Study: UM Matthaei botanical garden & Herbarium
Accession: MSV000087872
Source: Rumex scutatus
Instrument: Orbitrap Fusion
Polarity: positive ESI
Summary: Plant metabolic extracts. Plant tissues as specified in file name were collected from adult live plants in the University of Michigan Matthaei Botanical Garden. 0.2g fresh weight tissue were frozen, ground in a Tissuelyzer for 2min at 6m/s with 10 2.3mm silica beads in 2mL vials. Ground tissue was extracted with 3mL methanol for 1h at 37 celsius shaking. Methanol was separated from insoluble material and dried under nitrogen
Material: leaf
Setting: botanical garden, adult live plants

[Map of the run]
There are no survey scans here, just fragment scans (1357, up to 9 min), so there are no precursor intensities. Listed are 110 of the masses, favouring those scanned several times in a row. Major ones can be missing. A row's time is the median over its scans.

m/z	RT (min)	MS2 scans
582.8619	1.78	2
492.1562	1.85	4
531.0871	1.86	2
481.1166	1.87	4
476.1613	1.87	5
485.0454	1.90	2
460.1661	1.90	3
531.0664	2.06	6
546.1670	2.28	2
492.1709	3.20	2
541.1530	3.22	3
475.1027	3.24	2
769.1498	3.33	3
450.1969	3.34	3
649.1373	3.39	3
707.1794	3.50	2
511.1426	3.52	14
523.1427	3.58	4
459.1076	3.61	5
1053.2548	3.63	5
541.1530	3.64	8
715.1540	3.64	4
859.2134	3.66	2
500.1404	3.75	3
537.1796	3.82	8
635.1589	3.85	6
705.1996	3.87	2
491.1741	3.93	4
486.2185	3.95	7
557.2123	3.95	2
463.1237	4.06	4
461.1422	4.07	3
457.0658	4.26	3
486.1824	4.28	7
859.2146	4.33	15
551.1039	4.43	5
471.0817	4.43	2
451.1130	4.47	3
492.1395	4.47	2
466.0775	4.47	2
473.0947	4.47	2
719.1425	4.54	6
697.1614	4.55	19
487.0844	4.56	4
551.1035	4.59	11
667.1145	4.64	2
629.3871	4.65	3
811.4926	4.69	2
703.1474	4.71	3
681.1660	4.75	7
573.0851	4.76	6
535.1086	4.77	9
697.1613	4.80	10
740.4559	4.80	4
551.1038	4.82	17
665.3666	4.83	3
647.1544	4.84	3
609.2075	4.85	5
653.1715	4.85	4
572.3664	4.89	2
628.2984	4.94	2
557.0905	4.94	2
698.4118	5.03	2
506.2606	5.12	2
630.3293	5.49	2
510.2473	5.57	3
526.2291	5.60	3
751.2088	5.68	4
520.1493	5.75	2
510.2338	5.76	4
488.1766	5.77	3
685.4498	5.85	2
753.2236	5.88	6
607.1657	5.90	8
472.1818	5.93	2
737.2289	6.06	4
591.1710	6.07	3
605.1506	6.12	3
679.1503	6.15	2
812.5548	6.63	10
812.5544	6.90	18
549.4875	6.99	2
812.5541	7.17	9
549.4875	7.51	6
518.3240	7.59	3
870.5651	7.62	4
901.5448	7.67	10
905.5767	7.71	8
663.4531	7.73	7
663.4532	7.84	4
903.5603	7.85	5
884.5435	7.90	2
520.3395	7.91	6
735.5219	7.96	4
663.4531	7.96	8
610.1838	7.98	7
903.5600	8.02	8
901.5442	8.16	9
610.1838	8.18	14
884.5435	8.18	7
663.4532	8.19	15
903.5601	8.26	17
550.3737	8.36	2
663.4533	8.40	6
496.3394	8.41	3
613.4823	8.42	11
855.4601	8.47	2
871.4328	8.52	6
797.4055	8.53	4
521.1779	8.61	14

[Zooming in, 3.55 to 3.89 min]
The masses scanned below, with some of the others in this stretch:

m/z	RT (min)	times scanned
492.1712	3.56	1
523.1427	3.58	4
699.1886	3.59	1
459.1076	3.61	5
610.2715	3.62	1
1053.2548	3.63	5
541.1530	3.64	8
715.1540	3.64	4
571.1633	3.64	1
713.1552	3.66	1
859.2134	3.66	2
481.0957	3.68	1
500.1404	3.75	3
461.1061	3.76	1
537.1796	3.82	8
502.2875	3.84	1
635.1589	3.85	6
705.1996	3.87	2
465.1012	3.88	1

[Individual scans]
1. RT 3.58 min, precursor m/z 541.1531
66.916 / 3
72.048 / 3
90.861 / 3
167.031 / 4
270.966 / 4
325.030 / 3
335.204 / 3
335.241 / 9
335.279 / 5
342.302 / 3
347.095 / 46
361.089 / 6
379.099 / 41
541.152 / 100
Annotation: Ion C22H30NaO14+, likely [M+Na]+ of C22H30O14; structure open.
Structure candidates for C22H30O14 [M+Na]+, most likely first: 6'-O-beta-D-Glucosylgentiopicroside, C=CC1C2=CCOC(=O)C2=COC1OC1OC(COC2OC(CO)C(O)C(O)C2O)C(O)C(O)C1O: 6%; COc1cc(C=CC(=O)O)ccc1OC1OC(CO)C(OC2OC(CO)C(O)C(O)C2O)C(O)C1O: 4%; COc1cc(C=CC(=O)O)ccc1OC1OC(COC2OC(CO)C(O)C(O)C2O)C(O)C(O)C1O (in silico): 3%; not listed: 87%
Assigned peaks: 541.152 C22H30NaO14+ precursor; 379.099 C16H20NaO9+ (C6H10O5 lost); 361.089 C16H18NaO8+ (C6H12O6 lost); 347.095 C12H20NaO10+ (C10H10O4 lost); 167.031 C6H8NaO4+

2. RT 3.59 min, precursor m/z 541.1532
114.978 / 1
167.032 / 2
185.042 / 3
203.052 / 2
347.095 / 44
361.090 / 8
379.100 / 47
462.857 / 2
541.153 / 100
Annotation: Ion C22H30NaO14+, likely [M+Na]+ of C22H30O14; structure open.
Structure candidates for C22H30O14 [M+Na]+, most likely first: 6'-O-beta-D-Glucosylgentiopicroside, C=CC1C2=CCOC(=O)C2=COC1OC1OC(COC2OC(CO)C(O)C(O)C2O)C(O)C(O)C1O: 6%; COc1cc(C=CC(=O)O)ccc1OC1OC(CO)C(OC2OC(CO)C(O)C(O)C2O)C(O)C1O: 4%; COc1cc(C=CC(=O)O)ccc1OC1OC(COC2OC(CO)C(O)C(O)C2O)C(O)C(O)C1O (in silico): 3%; not listed: 87%
Assigned peaks: 541.153 C22H30NaO14+ precursor; 379.100 C16H20NaO9+ (C6H10O5 lost); 361.090 C16H18NaO8+ (C6H12O6 lost); 347.095 C12H20NaO10+ (C10H10O4 lost); 203.052 C6H12NaO6+; 185.042 C6H10NaO5+; 167.032 C6H8NaO4+

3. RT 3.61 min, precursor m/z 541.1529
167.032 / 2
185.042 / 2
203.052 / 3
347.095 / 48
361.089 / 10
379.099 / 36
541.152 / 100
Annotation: Ion C22H30NaO14+, likely [M+Na]+ of C22H30O14; structure open.
Structure candidates for C22H30O14 [M+Na]+, most likely first: 6'-O-beta-D-Glucosylgentiopicroside, C=CC1C2=CCOC(=O)C2=COC1OC1OC(COC2OC(CO)C(O)C(O)C2O)C(O)C(O)C1O: 6%; COc1cc(C=CC(=O)O)ccc1OC1OC(CO)C(OC2OC(CO)C(O)C(O)C2O)C(O)C1O: 4%; COc1cc(C=CC(=O)O)ccc1OC1OC(COC2OC(CO)C(O)C(O)C2O)C(O)C(O)C1O (in silico): 3%; not listed: 87%
Assigned peaks: 541.152 C22H30NaO14+ precursor; 379.099 C16H20NaO9+ (C6H10O5 lost); 361.089 C16H18NaO8+ (C6H12O6 lost); 347.095 C12H20NaO10+ (C10H10O4 lost); 203.052 C6H12NaO6+; 185.042 C6H10NaO5+; 167.032 C6H8NaO4+

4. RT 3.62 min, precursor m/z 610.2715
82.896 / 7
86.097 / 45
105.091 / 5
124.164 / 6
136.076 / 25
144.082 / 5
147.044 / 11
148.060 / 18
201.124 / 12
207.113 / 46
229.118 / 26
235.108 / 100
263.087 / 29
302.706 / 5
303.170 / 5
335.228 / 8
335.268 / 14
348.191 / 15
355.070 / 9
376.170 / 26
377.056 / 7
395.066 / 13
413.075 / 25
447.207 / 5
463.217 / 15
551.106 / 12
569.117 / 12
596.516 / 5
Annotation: Tentative composition C27H40N5O11+.
Assigned peaks: 463.217 C21H35O11+ (C6H5N5 lost); 447.207 C18H31N4O9+ (C9H9NO2 lost); 377.056 C11H13N4O11+; 376.170 C15H26N3O8+; 348.191 C18H26N3O4+; 335.228 C14H31N4O5+; 303.170 C17H23N2O3+; 235.108 C12H15N2O3+; 229.118 C10H17N2O4+; 207.113 C11H15N2O2+; 201.124 C9H17N2O3+; 148.060 C5H10NO4+; 147.044 C9H7O2+; 144.082 C10H10N+; 136.076 C8H10NO+; 105.091 C5H13O2+; 86.097 C5H12N+

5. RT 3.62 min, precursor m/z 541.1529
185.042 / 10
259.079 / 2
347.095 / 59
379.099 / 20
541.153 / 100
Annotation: Ion C22H30NaO14+, likely [M+Na]+ of C22H30O14; structure open.
Structure candidates for C22H30O14 [M+Na]+, most likely first: 6'-O-beta-D-Glucosylgentiopicroside, C=CC1C2=CCOC(=O)C2=COC1OC1OC(COC2OC(CO)C(O)C(O)C2O)C(O)C(O)C1O: 6%; COc1cc(C=CC(=O)O)ccc1OC1OC(CO)C(OC2OC(CO)C(O)C(O)C2O)C(O)C1O: 4%; COc1cc(C=CC(=O)O)ccc1OC1OC(COC2OC(CO)C(O)C(O)C2O)C(O)C(O)C1O (in silico): 3%; not listed: 87%
Assigned peaks: 541.153 C22H30NaO14+ precursor; 379.099 C16H20NaO9+ (C6H10O5 lost); 347.095 C12H20NaO10+ (C10H10O4 lost); 185.042 C6H10NaO5+

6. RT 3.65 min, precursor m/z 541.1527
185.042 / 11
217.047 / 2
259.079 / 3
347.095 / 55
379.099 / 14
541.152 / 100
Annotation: Ion C22H30NaO14+, likely [M+Na]+ of C22H30O14; structure open.
Structure candidates for C22H30O14 [M+Na]+, most likely first: 6'-O-beta-D-Glucosylgentiopicroside, C=CC1C2=CCOC(=O)C2=COC1OC1OC(COC2OC(CO)C(O)C(O)C2O)C(O)C(O)C1O: 6%; COc1cc(C=CC(=O)O)ccc1OC1OC(CO)C(OC2OC(CO)C(O)C(O)C2O)C(O)C1O: 4%; COc1cc(C=CC(=O)O)ccc1OC1OC(COC2OC(CO)C(O)C(O)C2O)C(O)C(O)C1O (in silico): 3%; not listed: 87%
Assigned peaks: 541.152 C22H30NaO14+ precursor; 379.099 C16H20NaO9+ (C6H10O5 lost); 347.095 C12H20NaO10+ (C10H10O4 lost); 259.079 C9H16NaO7+; 185.042 C6H10NaO5+

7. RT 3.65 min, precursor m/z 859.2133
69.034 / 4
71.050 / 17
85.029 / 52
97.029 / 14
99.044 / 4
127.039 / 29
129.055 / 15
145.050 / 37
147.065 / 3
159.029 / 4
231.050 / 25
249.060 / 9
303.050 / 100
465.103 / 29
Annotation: Ion C36H43O24+, likely [M+H]+ of C36H42O24; structure open. Class: Flavonoids.
Structure candidates for C36H42O24 [M+H]+, most likely first: CC1OC(OCC2OC(Oc3c(-c4ccc(O)c(O)c4)oc4cc(O)cc(O)c4c3=O)C(OC3OC(COC(=O)CC(=O)O)C(O)C(O)C3O)C(O)C2O)C(O)C(O)C1O (in silico): 6%; CC1OC(OC2C(Oc3c(-c4ccc(O)c(O)c4)oc4cc(O)cc(O)c4c3=O)OC(COC3OC(COC(=O)CC(=O)O)C(O)C(O)C3O)C(O)C2O)C(O)C(O)C1O (in silico): 4%; not listed: 90%
Assigned peaks: 465.103 C21H21O12+; 303.050 C15H11O7+; 249.060 C9H13O8+; 231.050 C9H11O7+; 159.029 C6H7O5+; 145.050 C6H9O4+; 129.055 C6H9O3+; 127.039 C6H7O3+; 97.029 C5H5O2+; 85.029 C4H5O2+; 71.050 C4H7O+; 69.034 C4H5O+

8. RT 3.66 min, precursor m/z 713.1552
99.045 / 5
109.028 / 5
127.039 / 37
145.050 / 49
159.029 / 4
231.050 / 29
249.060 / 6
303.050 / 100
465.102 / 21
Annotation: Ion C30H33O20+, likely [M+H]+ of C30H32O20; structure open. Class: Flavonoids.
Assigned peaks: 465.102 C21H21O12+; 303.050 C15H11O7+; 249.060 C9H13O8+; 231.050 C9H11O7+; 145.050 C6H9O4+; 127.039 C6H7O3+; 109.028 C6H5O2+; 99.045 C5H7O2+

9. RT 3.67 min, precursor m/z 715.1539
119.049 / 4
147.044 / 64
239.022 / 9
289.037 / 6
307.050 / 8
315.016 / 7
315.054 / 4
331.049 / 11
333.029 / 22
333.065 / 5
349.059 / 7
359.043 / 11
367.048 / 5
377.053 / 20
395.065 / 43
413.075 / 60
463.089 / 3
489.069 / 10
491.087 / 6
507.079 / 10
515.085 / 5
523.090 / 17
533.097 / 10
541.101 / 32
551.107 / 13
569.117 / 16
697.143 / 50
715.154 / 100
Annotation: Tentative composition C30H33O20+. What was isolated is the M+2 isotope of that ion.

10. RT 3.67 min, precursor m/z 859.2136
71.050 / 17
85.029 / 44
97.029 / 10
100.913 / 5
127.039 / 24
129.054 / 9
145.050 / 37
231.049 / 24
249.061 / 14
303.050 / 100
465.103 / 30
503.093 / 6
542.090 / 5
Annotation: Ion C36H43O24+, likely [M+H]+ of C36H42O24; structure open. Class: Flavonoids.
Structure candidates for C36H42O24 [M+H]+, most likely first: CC1OC(OCC2OC(Oc3c(-c4ccc(O)c(O)c4)oc4cc(O)cc(O)c4c3=O)C(OC3OC(COC(=O)CC(=O)O)C(O)C(O)C3O)C(O)C2O)C(O)C(O)C1O (in silico): 6%; CC1OC(OC2C(Oc3c(-c4ccc(O)c(O)c4)oc4cc(O)cc(O)c4c3=O)OC(COC3OC(COC(=O)CC(=O)O)C(O)C(O)C3O)C(O)C2O)C(O)C(O)C1O (in silico): 4%; not listed: 90%
Assigned peaks: 465.103 C21H21O12+; 303.050 C15H11O7+; 249.061 C9H13O8+; 231.049 C9H11O7+; 145.050 C6H9O4+; 129.054 C6H9O3+; 127.039 C6H7O3+; 97.029 C5H5O2+; 85.029 C4H5O2+; 71.050 C4H7O+

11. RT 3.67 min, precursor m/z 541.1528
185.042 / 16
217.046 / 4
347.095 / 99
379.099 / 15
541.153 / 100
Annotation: Ion C22H30NaO14+, likely [M+Na]+ of C22H30O14; structure open.
Structure candidates for C22H30O14 [M+Na]+, most likely first: 6'-O-beta-D-Glucosylgentiopicroside, C=CC1C2=CCOC(=O)C2=COC1OC1OC(COC2OC(CO)C(O)C(O)C2O)C(O)C(O)C1O: 6%; COc1cc(C=CC(=O)O)ccc1OC1OC(CO)C(OC2OC(CO)C(O)C(O)C2O)C(O)C1O: 4%; COc1cc(C=CC(=O)O)ccc1OC1OC(COC2OC(CO)C(O)C(O)C2O)C(O)C(O)C1O (in silico): 3%; not listed: 87%
Assigned peaks: 541.153 C22H30NaO14+ precursor; 379.099 C16H20NaO9+ (C6H10O5 lost); 347.095 C12H20NaO10+ (C10H10O4 lost); 185.042 C6H10NaO5+

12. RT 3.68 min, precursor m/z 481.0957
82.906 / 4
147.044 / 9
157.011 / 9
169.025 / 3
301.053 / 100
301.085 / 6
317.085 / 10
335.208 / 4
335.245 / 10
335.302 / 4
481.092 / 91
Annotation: Formula candidates: C19H22NaO13+, score 0.75; C25H21O8S+, score 0.14. The first would be C19H22O13 as [M+Na]+. Assuming C19H22NaO13+: peaks explained: 317.085 C11H18NaO9+, 301.053 C10H14NaO9+, 157.011 C4H6NaO5+, 147.044 C9H7O2+.

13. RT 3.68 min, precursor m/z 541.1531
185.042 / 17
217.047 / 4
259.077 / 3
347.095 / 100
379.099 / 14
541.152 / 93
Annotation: Ion C22H30NaO14+, likely [M+Na]+ of C22H30O14; structure open.
Structure candidates for C22H30O14 [M+Na]+, most likely first: 6'-O-beta-D-Glucosylgentiopicroside, C=CC1C2=CCOC(=O)C2=COC1OC1OC(COC2OC(CO)C(O)C(O)C2O)C(O)C(O)C1O: 6%; COc1cc(C=CC(=O)O)ccc1OC1OC(CO)C(OC2OC(CO)C(O)C(O)C2O)C(O)C1O: 4%; COc1cc(C=CC(=O)O)ccc1OC1OC(COC2OC(CO)C(O)C(O)C2O)C(O)C(O)C1O (in silico): 3%; not listed: 87%
Assigned peaks: 541.152 C22H30NaO14+ precursor; 379.099 C16H20NaO9+ (C6H10O5 lost); 347.095 C12H20NaO10+ (C10H10O4 lost); 217.047 C10H10NaO4+; 185.042 C6H10NaO5+

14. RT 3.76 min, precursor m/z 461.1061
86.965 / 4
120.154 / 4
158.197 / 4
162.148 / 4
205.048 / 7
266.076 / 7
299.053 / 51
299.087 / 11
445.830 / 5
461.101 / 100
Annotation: Precursor loses C6H10O5 to 299.053. Formula candidates: C16H22N4O10P+, score 0.10.

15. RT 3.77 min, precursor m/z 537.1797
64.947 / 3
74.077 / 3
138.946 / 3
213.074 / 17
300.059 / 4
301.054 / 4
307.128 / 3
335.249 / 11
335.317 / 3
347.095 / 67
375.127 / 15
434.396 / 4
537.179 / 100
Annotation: Ion C20H34NaO15+, likely [M+Na]+ of C20H34O15; structure open.
Assigned peaks: 537.179 C20H34NaO15+ precursor; 375.127 C14H24NaO10+ (C6H10O5 lost); 347.095 C12H20NaO10+ (C8H14O5 lost); 301.054 C10H14NaO9+; 213.074 C8H14NaO5+

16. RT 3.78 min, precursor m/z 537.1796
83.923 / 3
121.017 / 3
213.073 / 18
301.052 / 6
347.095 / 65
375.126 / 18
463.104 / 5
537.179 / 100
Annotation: Ion C20H34NaO15+, likely [M+Na]+ of C20H34O15; structure open.
Assigned peaks: 537.179 C20H34NaO15+ precursor; 375.126 C14H24NaO10+ (C6H10O5 lost); 347.095 C12H20NaO10+ (C8H14O5 lost); 301.052 C10H14NaO9+; 213.073 C8H14NaO5+

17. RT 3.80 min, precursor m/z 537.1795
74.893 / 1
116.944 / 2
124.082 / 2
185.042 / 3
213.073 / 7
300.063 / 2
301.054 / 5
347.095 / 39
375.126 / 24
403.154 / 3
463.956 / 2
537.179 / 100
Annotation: Ion C20H34NaO15+, likely [M+Na]+ of C20H34O15; structure open.
Assigned peaks: 537.179 C20H34NaO15+ precursor; 375.126 C14H24NaO10+ (C6H10O5 lost); 347.095 C12H20NaO10+ (C8H14O5 lost); 301.054 C10H14NaO9+; 213.073 C8H14NaO5+; 185.042 C6H10NaO5+

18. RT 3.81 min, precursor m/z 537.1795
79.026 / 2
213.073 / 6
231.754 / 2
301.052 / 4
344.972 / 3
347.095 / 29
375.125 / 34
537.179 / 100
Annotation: Ion C20H34NaO15+, likely [M+Na]+ of C20H34O15; structure open.
Assigned peaks: 537.179 C20H34NaO15+ precursor; 375.125 C14H24NaO10+ (C6H10O5 lost); 347.095 C12H20NaO10+ (C8H14O5 lost); 301.052 C10H14NaO9+; 213.073 C8H14NaO5+

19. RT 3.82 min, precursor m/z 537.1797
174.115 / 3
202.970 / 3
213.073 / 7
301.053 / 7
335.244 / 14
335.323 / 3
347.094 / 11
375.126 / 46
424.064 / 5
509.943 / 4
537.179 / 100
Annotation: Tentative composition C20H34NaO15+.
Structure candidates for C20H34O15 [M+Na]+, most likely first: CCC(=O)OC(COC(C)=O)COC1OC(COC2OC(CO)C(O)C(O)C2O)C(O)C(O)C1O: 10%; not listed: 90%
Assigned peaks: 537.179 C20H34NaO15+ precursor; 375.126 C14H24NaO10+ (C6H10O5 lost); 347.094 C12H20NaO10+ (C8H14O5 lost); 301.053 C10H14NaO9+; 213.073 C8H14NaO5+

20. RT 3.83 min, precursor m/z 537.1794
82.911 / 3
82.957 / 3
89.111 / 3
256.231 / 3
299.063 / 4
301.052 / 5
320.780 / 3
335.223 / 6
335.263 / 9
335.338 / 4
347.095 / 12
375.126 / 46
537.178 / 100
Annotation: Tentative composition C20H34NaO15+.
Assigned peaks: 537.178 C20H34NaO15+ precursor; 375.126 C14H24NaO10+ (C6H10O5 lost); 347.095 C12H20NaO10+ (C8H14O5 lost); 301.052 C10H14NaO9+

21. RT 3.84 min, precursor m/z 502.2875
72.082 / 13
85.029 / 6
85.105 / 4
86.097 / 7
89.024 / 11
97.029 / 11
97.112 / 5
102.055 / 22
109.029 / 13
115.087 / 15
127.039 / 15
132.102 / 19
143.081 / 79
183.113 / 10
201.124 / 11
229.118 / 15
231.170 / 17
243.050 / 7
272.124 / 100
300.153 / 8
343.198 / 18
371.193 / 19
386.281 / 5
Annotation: Ion C22H40N5O8+, likely [M+H]+ of C22H39N5O8; structure open. Class: Carboxylic acids and derivatives.
Assigned peaks: 371.193 C16H27N4O6+ (C6H13NO2 lost); 343.198 C15H27N4O5+ (C7H13NO3 lost); 272.124 C11H18N3O5+; 243.050 C10H11O7+; 231.170 C11H23N2O3+; 229.118 C10H17N2O4+; 201.124 C9H17N2O3+; 183.113 C9H15N2O2+; 143.081 C6H11N2O2+; 132.102 C6H14NO2+; 127.039 C6H7O3+; 115.087 C5H11N2O+; 109.029 C6H5O2+; 102.055 C4H8NO2+; 97.029 C5H5O2+; 89.024 C3H5O3+; 86.097 C5H12N+; 85.029 C4H5O2+; 72.082 C4H10N+

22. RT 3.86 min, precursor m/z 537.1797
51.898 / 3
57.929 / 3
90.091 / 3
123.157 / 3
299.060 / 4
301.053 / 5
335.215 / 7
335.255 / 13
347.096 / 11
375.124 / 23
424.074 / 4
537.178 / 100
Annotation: Tentative composition C20H34NaO15+. A better scan would help confirm this.

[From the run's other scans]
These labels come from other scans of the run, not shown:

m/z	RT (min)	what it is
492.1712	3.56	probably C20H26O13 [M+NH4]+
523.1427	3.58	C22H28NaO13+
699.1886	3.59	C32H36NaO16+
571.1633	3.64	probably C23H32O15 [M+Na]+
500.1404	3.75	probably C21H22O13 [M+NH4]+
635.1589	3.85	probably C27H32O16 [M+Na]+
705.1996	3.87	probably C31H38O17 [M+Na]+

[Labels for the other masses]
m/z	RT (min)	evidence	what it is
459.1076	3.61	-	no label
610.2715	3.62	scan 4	tentatively C27H40N5O11+
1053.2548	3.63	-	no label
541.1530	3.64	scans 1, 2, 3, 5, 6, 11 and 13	probably C22H30O14 [M+Na]+
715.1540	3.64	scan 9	perhaps an isotope peak of C30H33O20+
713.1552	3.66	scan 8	probably C30H32O20 [M+H]+
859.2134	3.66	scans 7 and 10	probably C36H42O24 [M+H]+
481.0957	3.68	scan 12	no label
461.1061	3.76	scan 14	no label
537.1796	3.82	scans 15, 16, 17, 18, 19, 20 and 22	probably C20H34O15 [M+Na]+
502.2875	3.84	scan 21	probably C22H39N5O8 [M+H]+
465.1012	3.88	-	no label